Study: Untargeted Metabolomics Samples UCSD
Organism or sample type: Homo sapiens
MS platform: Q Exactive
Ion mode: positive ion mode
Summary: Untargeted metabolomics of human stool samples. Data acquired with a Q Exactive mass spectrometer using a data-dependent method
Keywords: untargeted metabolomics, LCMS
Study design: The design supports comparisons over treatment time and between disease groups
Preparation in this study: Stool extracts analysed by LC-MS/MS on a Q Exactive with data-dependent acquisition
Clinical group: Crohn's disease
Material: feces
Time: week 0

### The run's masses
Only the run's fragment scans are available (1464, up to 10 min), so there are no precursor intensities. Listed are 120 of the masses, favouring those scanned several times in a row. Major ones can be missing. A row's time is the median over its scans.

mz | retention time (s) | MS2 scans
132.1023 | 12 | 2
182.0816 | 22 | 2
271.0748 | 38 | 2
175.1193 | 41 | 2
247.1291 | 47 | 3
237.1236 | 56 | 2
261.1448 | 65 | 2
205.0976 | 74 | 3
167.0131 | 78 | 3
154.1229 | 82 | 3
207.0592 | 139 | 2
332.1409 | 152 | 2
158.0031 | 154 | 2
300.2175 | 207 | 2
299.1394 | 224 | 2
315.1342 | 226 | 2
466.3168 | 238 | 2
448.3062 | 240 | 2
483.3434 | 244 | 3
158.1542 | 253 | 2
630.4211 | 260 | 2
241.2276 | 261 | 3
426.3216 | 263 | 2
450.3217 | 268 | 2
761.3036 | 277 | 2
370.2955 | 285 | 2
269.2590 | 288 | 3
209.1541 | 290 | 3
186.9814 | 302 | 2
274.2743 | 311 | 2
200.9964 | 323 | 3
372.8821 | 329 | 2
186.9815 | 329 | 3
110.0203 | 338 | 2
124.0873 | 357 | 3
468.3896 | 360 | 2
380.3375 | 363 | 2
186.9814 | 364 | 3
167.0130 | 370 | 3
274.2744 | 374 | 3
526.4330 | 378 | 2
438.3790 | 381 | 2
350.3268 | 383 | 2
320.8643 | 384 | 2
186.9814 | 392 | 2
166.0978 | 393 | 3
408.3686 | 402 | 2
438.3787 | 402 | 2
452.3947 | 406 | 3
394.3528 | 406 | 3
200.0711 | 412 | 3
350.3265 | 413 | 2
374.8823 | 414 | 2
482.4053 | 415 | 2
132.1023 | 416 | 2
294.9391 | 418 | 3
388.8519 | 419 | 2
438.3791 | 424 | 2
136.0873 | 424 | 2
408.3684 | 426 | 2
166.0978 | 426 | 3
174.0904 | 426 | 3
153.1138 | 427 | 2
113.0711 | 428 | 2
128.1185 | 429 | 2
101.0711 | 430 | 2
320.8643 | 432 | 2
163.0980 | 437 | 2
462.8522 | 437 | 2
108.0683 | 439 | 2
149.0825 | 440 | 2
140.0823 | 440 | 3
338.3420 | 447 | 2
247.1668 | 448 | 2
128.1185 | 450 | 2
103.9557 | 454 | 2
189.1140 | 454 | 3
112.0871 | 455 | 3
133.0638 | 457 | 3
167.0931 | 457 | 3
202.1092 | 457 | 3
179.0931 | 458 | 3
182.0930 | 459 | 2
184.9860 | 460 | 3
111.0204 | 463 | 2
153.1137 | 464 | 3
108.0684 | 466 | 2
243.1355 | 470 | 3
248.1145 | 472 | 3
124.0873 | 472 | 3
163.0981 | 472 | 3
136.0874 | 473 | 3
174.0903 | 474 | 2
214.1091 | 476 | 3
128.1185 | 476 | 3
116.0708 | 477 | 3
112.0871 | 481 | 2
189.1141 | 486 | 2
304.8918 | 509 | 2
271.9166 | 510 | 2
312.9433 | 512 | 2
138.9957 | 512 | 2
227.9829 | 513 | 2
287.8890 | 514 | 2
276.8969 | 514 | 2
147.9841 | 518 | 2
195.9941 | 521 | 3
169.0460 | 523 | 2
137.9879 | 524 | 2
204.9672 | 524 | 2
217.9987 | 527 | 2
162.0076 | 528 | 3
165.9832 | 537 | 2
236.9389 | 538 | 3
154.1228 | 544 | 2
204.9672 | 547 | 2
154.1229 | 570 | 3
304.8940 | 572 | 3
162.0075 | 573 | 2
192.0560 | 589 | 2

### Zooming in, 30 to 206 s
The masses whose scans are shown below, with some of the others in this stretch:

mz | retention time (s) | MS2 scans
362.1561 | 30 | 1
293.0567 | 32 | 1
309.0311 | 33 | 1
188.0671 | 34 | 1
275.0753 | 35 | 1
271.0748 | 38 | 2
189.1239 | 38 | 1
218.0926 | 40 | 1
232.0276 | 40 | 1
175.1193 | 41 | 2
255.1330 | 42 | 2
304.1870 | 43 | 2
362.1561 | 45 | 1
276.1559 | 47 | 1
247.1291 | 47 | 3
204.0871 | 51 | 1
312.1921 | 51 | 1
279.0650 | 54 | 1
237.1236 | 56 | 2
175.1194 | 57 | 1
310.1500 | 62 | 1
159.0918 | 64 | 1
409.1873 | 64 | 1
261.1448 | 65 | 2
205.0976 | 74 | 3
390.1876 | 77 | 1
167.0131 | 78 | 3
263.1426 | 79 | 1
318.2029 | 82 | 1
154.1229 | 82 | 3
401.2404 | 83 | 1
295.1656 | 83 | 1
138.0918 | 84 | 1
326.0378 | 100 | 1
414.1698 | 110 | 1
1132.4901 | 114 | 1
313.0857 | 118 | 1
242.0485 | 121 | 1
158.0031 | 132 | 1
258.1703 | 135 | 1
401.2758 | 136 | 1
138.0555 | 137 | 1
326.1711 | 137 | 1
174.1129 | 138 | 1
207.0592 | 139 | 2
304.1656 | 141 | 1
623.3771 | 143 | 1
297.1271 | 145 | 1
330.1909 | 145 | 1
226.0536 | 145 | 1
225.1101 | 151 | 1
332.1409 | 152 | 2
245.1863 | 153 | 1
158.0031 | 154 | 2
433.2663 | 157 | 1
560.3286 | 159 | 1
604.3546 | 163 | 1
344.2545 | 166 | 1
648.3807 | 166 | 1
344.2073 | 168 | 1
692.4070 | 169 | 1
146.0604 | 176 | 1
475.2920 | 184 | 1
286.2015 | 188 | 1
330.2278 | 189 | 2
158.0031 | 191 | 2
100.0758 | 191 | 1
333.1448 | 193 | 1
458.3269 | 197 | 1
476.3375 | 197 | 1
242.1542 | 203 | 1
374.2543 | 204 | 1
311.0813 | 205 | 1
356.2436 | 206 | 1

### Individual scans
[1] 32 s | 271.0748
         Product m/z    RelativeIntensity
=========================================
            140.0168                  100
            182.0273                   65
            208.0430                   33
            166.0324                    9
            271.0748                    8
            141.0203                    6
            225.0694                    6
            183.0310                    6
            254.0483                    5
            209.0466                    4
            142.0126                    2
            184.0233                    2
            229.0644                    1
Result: [M+H]+ of C11H14N2O4S, probably 3-(Cystein-S-yl)paracetamol, CC(=O)Nc1ccc(O)c(SCC(N)C(=O)O)c1. Confidence 0.76.
Ranked candidates for C11H14N2O4S [M+H]+: 76% 3-(Cystein-S-yl)paracetamol, CC(=O)Nc1ccc(O)c(SCC(N)C(=O)O)c1 | 24% not listed

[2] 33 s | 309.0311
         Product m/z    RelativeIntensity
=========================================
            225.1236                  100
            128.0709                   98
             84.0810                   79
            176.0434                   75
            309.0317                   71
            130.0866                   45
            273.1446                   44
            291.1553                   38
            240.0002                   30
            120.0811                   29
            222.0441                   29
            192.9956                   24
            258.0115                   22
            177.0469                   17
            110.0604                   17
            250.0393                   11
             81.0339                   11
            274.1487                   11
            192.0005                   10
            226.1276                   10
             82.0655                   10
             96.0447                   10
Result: Appears at about the same time as scan 1, and the two masses fit one molecule, C11H14N2O4S, as [M+H]+ there and [M+K]+ here. That would make the ion C11H14KN2O4S+.

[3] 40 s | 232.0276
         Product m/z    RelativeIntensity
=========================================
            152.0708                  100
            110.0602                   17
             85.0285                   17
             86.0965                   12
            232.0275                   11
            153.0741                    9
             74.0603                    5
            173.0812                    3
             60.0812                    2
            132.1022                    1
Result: Mass differences fit SO3 to 152.0708. [M+H]+ of C8H9NO5S, probably Paracetamol sulfate, CC(=O)Nc1ccc(OS(=O)(=O)O)cc1. Confidence 0.89. Likely class: Organic sulfuric acids and derivatives.
Ranked candidates for C8H9NO5S [M+H]+: 89% Paracetamol sulfate, CC(=O)Nc1ccc(OS(=O)(=O)O)cc1 | 11% not listed

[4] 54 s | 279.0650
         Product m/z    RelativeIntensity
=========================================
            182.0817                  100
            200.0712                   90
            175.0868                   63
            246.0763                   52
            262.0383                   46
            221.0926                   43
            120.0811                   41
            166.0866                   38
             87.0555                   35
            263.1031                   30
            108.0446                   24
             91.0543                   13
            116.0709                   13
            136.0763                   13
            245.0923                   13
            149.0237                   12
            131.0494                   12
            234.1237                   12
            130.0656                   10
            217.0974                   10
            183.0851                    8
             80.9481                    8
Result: Mass differences fit NH3 to 262.0383. Composition C9H15N2O6S+; not identified further. This scan alone may not settle the call. Much of the strong signal is not assigned to this ion.

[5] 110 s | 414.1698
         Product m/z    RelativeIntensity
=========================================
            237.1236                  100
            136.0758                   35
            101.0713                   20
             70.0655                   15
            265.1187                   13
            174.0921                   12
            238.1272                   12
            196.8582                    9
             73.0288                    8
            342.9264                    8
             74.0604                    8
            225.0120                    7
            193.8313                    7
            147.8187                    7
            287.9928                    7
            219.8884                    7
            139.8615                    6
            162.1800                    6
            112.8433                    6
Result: Ion formula probably C18H28N3O6S+. Confidence 0.56.
Ranked candidates for C18H27N3O6S [M+H]+: 15% Thr-Tyr-Met, CSCCC(NC(=O)C(Cc1ccc(O)cc1)NC(=O)C(N)C(C)O)C(=O)O | 3% CSCCC(NC(=O)C(Cc1ccccc1O)NC(=O)C(N)C(C)O)C(=O)O (in silico) | 82% not listed

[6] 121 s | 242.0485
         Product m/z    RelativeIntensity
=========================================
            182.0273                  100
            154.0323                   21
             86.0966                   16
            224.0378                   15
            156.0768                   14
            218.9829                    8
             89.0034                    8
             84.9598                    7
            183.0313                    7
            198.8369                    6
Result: Mass differences fit H2O to 224.0378, C2H4O2 to 182.0273. C10H12NO4S+; most likely C10H11NO4S as [M+H]+. No structure assigned. Confidence 0.86.
Ranked candidates for C10H11NO4S [M+H]+: 50% 2-(5-acetamido-2-hydroxyphenyl)sulfanylacetic acid, CC(=O)Nc1ccc(O)c(SCC(=O)O)c1 | 50% not listed

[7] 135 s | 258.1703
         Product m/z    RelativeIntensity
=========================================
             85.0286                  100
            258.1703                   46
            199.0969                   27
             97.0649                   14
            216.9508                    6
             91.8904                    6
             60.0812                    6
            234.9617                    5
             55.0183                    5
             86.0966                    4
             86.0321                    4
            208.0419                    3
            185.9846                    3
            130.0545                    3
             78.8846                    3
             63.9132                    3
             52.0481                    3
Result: acylcarnitine; CAR 6:1; C13H23NO4; [M+H]+.

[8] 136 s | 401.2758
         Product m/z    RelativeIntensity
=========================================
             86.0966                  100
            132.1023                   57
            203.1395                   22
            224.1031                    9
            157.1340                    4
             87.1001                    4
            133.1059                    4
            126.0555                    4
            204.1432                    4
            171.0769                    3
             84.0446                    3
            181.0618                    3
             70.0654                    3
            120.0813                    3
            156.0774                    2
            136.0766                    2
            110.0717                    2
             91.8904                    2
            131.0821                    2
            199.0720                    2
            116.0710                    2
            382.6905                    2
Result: C19H37N4O5+; most likely C19H36N4O5 as [M+H]+. No structure assigned. Confidence 0.83.
Ranked candidates for C19H36N4O5 [M+H]+: 18% CCC(C)C(NC(=O)C(NC(=O)C(N)C(C)C)C(C)C)C(=O)NC(C)C(=O)O | 3% CC(C)CC(NC(=O)C(C)NC(=O)C(NC(=O)C(N)C(C)C)C(C)C)C(=O)O (in silico) | 79% not listed

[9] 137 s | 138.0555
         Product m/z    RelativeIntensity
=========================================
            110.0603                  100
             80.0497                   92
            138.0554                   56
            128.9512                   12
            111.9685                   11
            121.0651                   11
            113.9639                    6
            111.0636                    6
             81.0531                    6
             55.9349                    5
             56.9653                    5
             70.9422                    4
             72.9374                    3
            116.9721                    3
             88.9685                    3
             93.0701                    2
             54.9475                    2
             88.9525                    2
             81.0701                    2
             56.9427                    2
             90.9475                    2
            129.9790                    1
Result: Composition C7H8NO2+; not identified further. Confidence 0.94.

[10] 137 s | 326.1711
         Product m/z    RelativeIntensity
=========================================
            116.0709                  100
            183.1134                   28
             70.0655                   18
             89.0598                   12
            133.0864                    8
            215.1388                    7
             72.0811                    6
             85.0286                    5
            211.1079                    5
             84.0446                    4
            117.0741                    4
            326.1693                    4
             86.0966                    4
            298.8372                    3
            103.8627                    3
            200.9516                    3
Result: Composition C15H24N3O5+; not identified further. Confidence 0.97.
Ranked candidates: 10% Glu-Val-Pro, CC(C)C(NC(=O)C(N)CCC(=O)O)C(=O)N1CCCC1C(=O)O as [M+H-H2O]+ | 7% CC(C)C(NC(=O)C1CCC(=O)N1)C(=O)N1CCCC1C(=O)O as [M+H]+ (in silico) | 83% not listed

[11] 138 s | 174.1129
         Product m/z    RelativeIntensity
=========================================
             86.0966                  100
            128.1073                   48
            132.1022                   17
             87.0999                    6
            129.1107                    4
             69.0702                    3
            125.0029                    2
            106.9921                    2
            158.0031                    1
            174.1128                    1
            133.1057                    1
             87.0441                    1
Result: Neutral formula C8H15NO3 ([M+H]+); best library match N-acetyl-l-leucine, SMILES CC(=O)NC(CC(C)C)C(=O)O. The spectrum does not separate it from N-Acetyl-D-allo-isoleucine (CCC(C)C(NC(C)=O)C(=O)O).

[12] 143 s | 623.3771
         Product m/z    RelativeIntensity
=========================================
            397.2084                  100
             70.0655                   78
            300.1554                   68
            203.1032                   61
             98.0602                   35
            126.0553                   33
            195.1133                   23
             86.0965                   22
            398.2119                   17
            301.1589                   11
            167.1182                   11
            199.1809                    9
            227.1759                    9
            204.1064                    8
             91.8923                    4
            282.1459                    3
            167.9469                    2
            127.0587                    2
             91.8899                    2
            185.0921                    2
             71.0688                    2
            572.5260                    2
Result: C30H51N6O8+; most likely C30H50N6O8 as [M+H]+. No structure assigned. Confidence 0.96. Likely class: Polypeptides.

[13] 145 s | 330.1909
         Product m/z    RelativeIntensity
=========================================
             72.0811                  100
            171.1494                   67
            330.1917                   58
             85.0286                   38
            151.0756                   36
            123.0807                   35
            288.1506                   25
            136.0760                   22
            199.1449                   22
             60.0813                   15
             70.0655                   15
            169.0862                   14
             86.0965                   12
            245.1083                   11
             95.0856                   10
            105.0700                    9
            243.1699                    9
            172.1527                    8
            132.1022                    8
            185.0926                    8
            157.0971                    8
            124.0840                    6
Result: C16H28NO6+; most likely C16H27NO6 as [M+H]+. No structure assigned. Confidence 0.83. Likely class: Fatty Acyls. This scan alone may not settle the call.

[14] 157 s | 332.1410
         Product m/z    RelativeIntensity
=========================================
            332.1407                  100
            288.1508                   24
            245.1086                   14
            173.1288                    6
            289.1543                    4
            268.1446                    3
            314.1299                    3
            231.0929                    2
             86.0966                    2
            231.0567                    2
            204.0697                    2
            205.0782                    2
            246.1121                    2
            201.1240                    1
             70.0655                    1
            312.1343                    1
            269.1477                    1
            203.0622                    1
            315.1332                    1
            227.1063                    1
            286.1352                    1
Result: C17H19FN3O3+; most likely C17H18FN3O3 as [M+H]+. No structure assigned. Confidence 0.97. Likely class: Quinolines and derivatives.

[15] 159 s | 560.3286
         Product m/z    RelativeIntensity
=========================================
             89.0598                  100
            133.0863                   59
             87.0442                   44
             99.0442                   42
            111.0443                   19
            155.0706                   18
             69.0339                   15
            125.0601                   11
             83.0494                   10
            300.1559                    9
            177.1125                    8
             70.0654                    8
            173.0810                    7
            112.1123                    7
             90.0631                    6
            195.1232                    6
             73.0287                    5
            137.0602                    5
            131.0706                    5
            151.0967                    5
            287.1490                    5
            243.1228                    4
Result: C24H50NO13+; most likely C24H46O13 as [M+NH4]+. No structure assigned. Confidence 0.98.

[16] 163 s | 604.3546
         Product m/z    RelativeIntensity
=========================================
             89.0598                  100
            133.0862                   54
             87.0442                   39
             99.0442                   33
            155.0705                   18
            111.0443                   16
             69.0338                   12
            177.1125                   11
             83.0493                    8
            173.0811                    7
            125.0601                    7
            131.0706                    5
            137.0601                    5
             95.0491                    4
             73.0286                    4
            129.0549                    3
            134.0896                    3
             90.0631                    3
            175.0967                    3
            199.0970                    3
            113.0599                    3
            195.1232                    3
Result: C26H54NO14+; most likely C26H50O14 as [M+NH4]+. No structure assigned. Confidence 0.96.

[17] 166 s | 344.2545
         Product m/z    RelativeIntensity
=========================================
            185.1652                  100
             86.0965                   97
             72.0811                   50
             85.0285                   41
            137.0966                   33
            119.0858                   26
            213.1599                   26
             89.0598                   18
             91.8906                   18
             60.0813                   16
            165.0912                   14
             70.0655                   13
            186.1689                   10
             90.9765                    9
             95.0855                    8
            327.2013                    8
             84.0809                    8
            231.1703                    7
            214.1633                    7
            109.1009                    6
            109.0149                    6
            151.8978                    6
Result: C17H34N3O4+; most likely C17H33N3O4 as [M+H]+. No structure assigned. Confidence 0.97.

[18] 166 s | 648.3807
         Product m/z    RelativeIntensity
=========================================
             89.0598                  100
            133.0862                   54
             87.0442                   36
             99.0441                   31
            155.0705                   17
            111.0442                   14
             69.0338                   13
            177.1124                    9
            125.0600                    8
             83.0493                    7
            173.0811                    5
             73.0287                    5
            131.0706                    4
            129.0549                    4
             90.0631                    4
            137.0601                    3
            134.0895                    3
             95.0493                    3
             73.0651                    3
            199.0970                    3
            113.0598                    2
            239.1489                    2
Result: C28H58NO15+; most likely C28H54O15 as [M+NH4]+. No structure assigned. Confidence 0.96.
Ranked candidates for C28H54O15 [M+NH4]+: 14% OCCOCCOCCOCCOCCOCCOC1COC2C(OCCOCCOCCOCCOCCO)COC12 (in silico) | 86% not listed

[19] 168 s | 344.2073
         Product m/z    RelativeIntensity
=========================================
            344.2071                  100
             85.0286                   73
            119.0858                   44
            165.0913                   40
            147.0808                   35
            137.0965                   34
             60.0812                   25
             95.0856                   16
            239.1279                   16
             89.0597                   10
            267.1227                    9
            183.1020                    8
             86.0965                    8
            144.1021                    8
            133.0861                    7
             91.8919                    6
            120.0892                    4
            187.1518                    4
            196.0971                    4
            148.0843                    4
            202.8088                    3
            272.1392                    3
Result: Lipid: CAR 10:2;O2 (C17H29NO6, [M+H]+).

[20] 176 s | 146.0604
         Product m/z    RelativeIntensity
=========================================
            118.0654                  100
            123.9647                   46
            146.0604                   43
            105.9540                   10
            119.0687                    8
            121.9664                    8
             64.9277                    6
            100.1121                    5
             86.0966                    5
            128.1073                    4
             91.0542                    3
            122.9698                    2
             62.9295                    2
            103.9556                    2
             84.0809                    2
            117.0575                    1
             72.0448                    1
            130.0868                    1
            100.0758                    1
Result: Composition C9H8NO+; not identified further. Confidence 1.00. Likely class: Indoles and derivatives.

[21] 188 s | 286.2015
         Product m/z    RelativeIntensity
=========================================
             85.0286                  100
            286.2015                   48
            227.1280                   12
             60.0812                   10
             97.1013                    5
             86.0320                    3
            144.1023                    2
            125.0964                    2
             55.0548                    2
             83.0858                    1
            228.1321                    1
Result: Composition C15H28NO4+; not identified further. Confidence 1.00. Likely class: Fatty Acyls.

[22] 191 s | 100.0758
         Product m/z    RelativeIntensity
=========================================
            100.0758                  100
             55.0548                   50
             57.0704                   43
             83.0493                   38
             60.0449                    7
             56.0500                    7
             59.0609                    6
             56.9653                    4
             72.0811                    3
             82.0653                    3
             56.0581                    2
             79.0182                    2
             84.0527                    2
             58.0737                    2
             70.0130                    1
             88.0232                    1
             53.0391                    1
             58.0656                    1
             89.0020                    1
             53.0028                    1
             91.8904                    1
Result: Composition C5H10NO+; not identified further. Confidence 1.00.

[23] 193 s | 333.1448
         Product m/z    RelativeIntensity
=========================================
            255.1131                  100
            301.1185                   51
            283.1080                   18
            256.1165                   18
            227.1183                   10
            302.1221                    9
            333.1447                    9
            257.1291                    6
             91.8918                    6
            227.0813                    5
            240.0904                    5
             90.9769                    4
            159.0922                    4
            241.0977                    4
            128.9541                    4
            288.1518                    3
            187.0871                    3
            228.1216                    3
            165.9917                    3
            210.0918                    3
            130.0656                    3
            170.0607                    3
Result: C17H21N2O5+; most likely C17H20N2O5 as [M+H]+. No structure assigned. Confidence 0.97.

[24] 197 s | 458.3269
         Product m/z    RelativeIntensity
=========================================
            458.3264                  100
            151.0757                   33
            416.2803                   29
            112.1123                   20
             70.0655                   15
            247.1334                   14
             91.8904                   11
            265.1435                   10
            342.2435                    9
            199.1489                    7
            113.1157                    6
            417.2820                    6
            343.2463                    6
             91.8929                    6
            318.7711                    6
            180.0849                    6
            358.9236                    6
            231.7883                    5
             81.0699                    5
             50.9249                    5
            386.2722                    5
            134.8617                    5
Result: Mass differences fit C3H6 to 416.2803. Ion formula probably C28H44NO4+. Confidence 0.56.

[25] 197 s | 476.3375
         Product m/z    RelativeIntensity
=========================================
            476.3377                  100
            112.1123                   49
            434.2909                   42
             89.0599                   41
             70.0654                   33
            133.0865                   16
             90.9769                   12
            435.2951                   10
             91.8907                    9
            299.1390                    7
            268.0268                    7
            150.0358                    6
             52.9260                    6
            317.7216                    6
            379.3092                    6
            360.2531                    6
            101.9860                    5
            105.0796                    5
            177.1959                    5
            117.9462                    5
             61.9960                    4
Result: Mass differences fit C3H6 to 434.2909. Fragments with one fitting formula: 133.0865 C6H13O3+, 112.1123 C7H14N+, 89.0599 C4H9O2+, 70.0654 C4H8N+. Possible markers: 133.0865 (polyethylene glycol unit), 89.0599 (polyethylene glycol unit), 70.0654 (proline immonium).

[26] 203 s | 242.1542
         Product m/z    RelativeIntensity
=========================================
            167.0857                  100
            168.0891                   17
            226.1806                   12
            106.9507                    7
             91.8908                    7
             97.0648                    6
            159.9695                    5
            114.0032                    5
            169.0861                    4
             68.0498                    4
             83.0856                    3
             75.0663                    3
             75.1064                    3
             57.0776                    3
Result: Composition C16H20NO+; not identified further. Confidence 0.99.

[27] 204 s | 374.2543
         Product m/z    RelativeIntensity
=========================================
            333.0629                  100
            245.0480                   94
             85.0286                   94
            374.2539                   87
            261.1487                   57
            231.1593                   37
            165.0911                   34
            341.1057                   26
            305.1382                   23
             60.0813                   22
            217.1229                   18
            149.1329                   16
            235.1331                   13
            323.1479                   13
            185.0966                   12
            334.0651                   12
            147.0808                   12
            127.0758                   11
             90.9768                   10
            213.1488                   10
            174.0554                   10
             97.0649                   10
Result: acylcarnitine; CAR 12:1;O2; C19H35NO6; [M+H]+.

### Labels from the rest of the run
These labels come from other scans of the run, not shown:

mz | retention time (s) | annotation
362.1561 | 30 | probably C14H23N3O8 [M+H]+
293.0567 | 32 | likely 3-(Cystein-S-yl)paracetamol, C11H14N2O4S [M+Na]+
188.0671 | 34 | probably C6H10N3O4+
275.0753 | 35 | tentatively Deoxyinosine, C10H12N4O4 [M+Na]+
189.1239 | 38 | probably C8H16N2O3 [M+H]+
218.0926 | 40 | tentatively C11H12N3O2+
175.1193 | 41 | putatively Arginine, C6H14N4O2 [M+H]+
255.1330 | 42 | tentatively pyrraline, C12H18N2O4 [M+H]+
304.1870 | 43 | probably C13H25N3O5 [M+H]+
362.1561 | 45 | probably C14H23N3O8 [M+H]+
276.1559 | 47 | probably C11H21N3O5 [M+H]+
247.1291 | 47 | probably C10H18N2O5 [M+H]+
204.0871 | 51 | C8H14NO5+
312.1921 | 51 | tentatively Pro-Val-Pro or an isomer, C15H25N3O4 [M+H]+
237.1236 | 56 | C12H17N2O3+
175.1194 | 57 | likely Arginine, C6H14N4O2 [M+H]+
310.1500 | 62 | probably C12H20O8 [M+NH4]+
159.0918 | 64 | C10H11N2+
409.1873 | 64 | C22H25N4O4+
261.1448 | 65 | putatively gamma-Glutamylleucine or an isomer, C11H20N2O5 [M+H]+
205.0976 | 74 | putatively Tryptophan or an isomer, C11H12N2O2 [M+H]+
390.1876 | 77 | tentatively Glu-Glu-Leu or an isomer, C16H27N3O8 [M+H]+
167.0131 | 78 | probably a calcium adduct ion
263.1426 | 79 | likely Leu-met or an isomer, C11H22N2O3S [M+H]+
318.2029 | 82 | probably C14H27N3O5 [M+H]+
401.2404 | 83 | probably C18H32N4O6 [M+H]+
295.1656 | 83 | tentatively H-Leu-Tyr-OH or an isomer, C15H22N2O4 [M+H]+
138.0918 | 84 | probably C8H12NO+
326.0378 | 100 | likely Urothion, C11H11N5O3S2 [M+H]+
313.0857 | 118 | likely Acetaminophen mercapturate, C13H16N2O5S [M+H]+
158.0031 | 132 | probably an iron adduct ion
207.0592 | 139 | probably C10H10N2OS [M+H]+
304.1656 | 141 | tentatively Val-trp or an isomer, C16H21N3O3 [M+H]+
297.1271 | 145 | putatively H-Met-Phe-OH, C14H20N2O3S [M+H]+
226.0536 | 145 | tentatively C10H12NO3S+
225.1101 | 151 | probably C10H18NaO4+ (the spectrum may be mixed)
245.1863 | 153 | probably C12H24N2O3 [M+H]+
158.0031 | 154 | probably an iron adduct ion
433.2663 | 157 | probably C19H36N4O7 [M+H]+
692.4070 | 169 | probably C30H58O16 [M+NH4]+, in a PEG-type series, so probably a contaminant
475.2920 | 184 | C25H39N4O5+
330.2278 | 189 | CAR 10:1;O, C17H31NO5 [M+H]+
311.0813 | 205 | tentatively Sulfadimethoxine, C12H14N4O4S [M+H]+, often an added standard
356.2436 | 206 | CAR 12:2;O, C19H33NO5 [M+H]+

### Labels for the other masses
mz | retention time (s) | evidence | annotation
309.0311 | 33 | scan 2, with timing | probably [M+K]+ of the molecule that gives 271.0748 (likely 3-(Cystein-S-yl)paracetamol)
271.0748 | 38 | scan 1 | likely 3-(Cystein-S-yl)paracetamol, C11H14N2O4S [M+H]+
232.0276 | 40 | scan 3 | likely Paracetamol sulfate, C8H9NO5S [M+H]+
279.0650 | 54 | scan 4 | probably C9H15N2O6S+ (the spectrum may be mixed)
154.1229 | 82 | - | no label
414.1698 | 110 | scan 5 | tentatively C18H28N3O6S+
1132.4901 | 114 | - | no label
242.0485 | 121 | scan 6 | probably C10H11NO4S [M+H]+
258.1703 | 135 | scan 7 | CAR 6:1, C13H23NO4 [M+H]+
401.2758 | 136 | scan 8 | probably C19H36N4O5 [M+H]+
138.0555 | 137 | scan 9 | C7H8NO2+
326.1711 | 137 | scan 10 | C15H24N3O5+
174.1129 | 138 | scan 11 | putatively N-acetyl-l-leucine or an isomer, C8H15NO3 [M+H]+
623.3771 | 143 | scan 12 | probably C30H50N6O8 [M+H]+
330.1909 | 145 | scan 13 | probably C16H27NO6 [M+H]+
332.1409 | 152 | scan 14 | probably C17H18FN3O3 [M+H]+
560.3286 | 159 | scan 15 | probably C24H46O13 [M+NH4]+, in a PEG-type series, so probably a contaminant
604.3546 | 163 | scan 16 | probably C26H50O14 [M+NH4]+, in a PEG-type series, so probably a contaminant
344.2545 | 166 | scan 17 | probably C17H33N3O4 [M+H]+
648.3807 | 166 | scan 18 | probably C28H54O15 [M+NH4]+, in a PEG-type series, so probably a contaminant
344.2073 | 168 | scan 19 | CAR 10:2;O2, C17H29NO6 [M+H]+
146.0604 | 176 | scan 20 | C9H8NO+
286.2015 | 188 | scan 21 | C15H28NO4+
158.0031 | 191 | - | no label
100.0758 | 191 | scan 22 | C5H10NO+
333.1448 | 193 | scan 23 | probably C17H20N2O5 [M+H]+
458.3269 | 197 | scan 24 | tentatively C28H44NO4+
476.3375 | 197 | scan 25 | no label
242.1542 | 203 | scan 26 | C16H20NO+
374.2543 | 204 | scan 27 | CAR 12:1;O2, C19H35NO6 [M+H]+

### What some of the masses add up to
- At 38 s, 2 masses probably come from one molecule, likely 3-(Cystein-S-yl)paracetamol (C11H14N2O4S): 271.0748 [M+H]+ and 309.0311 [M+K]+.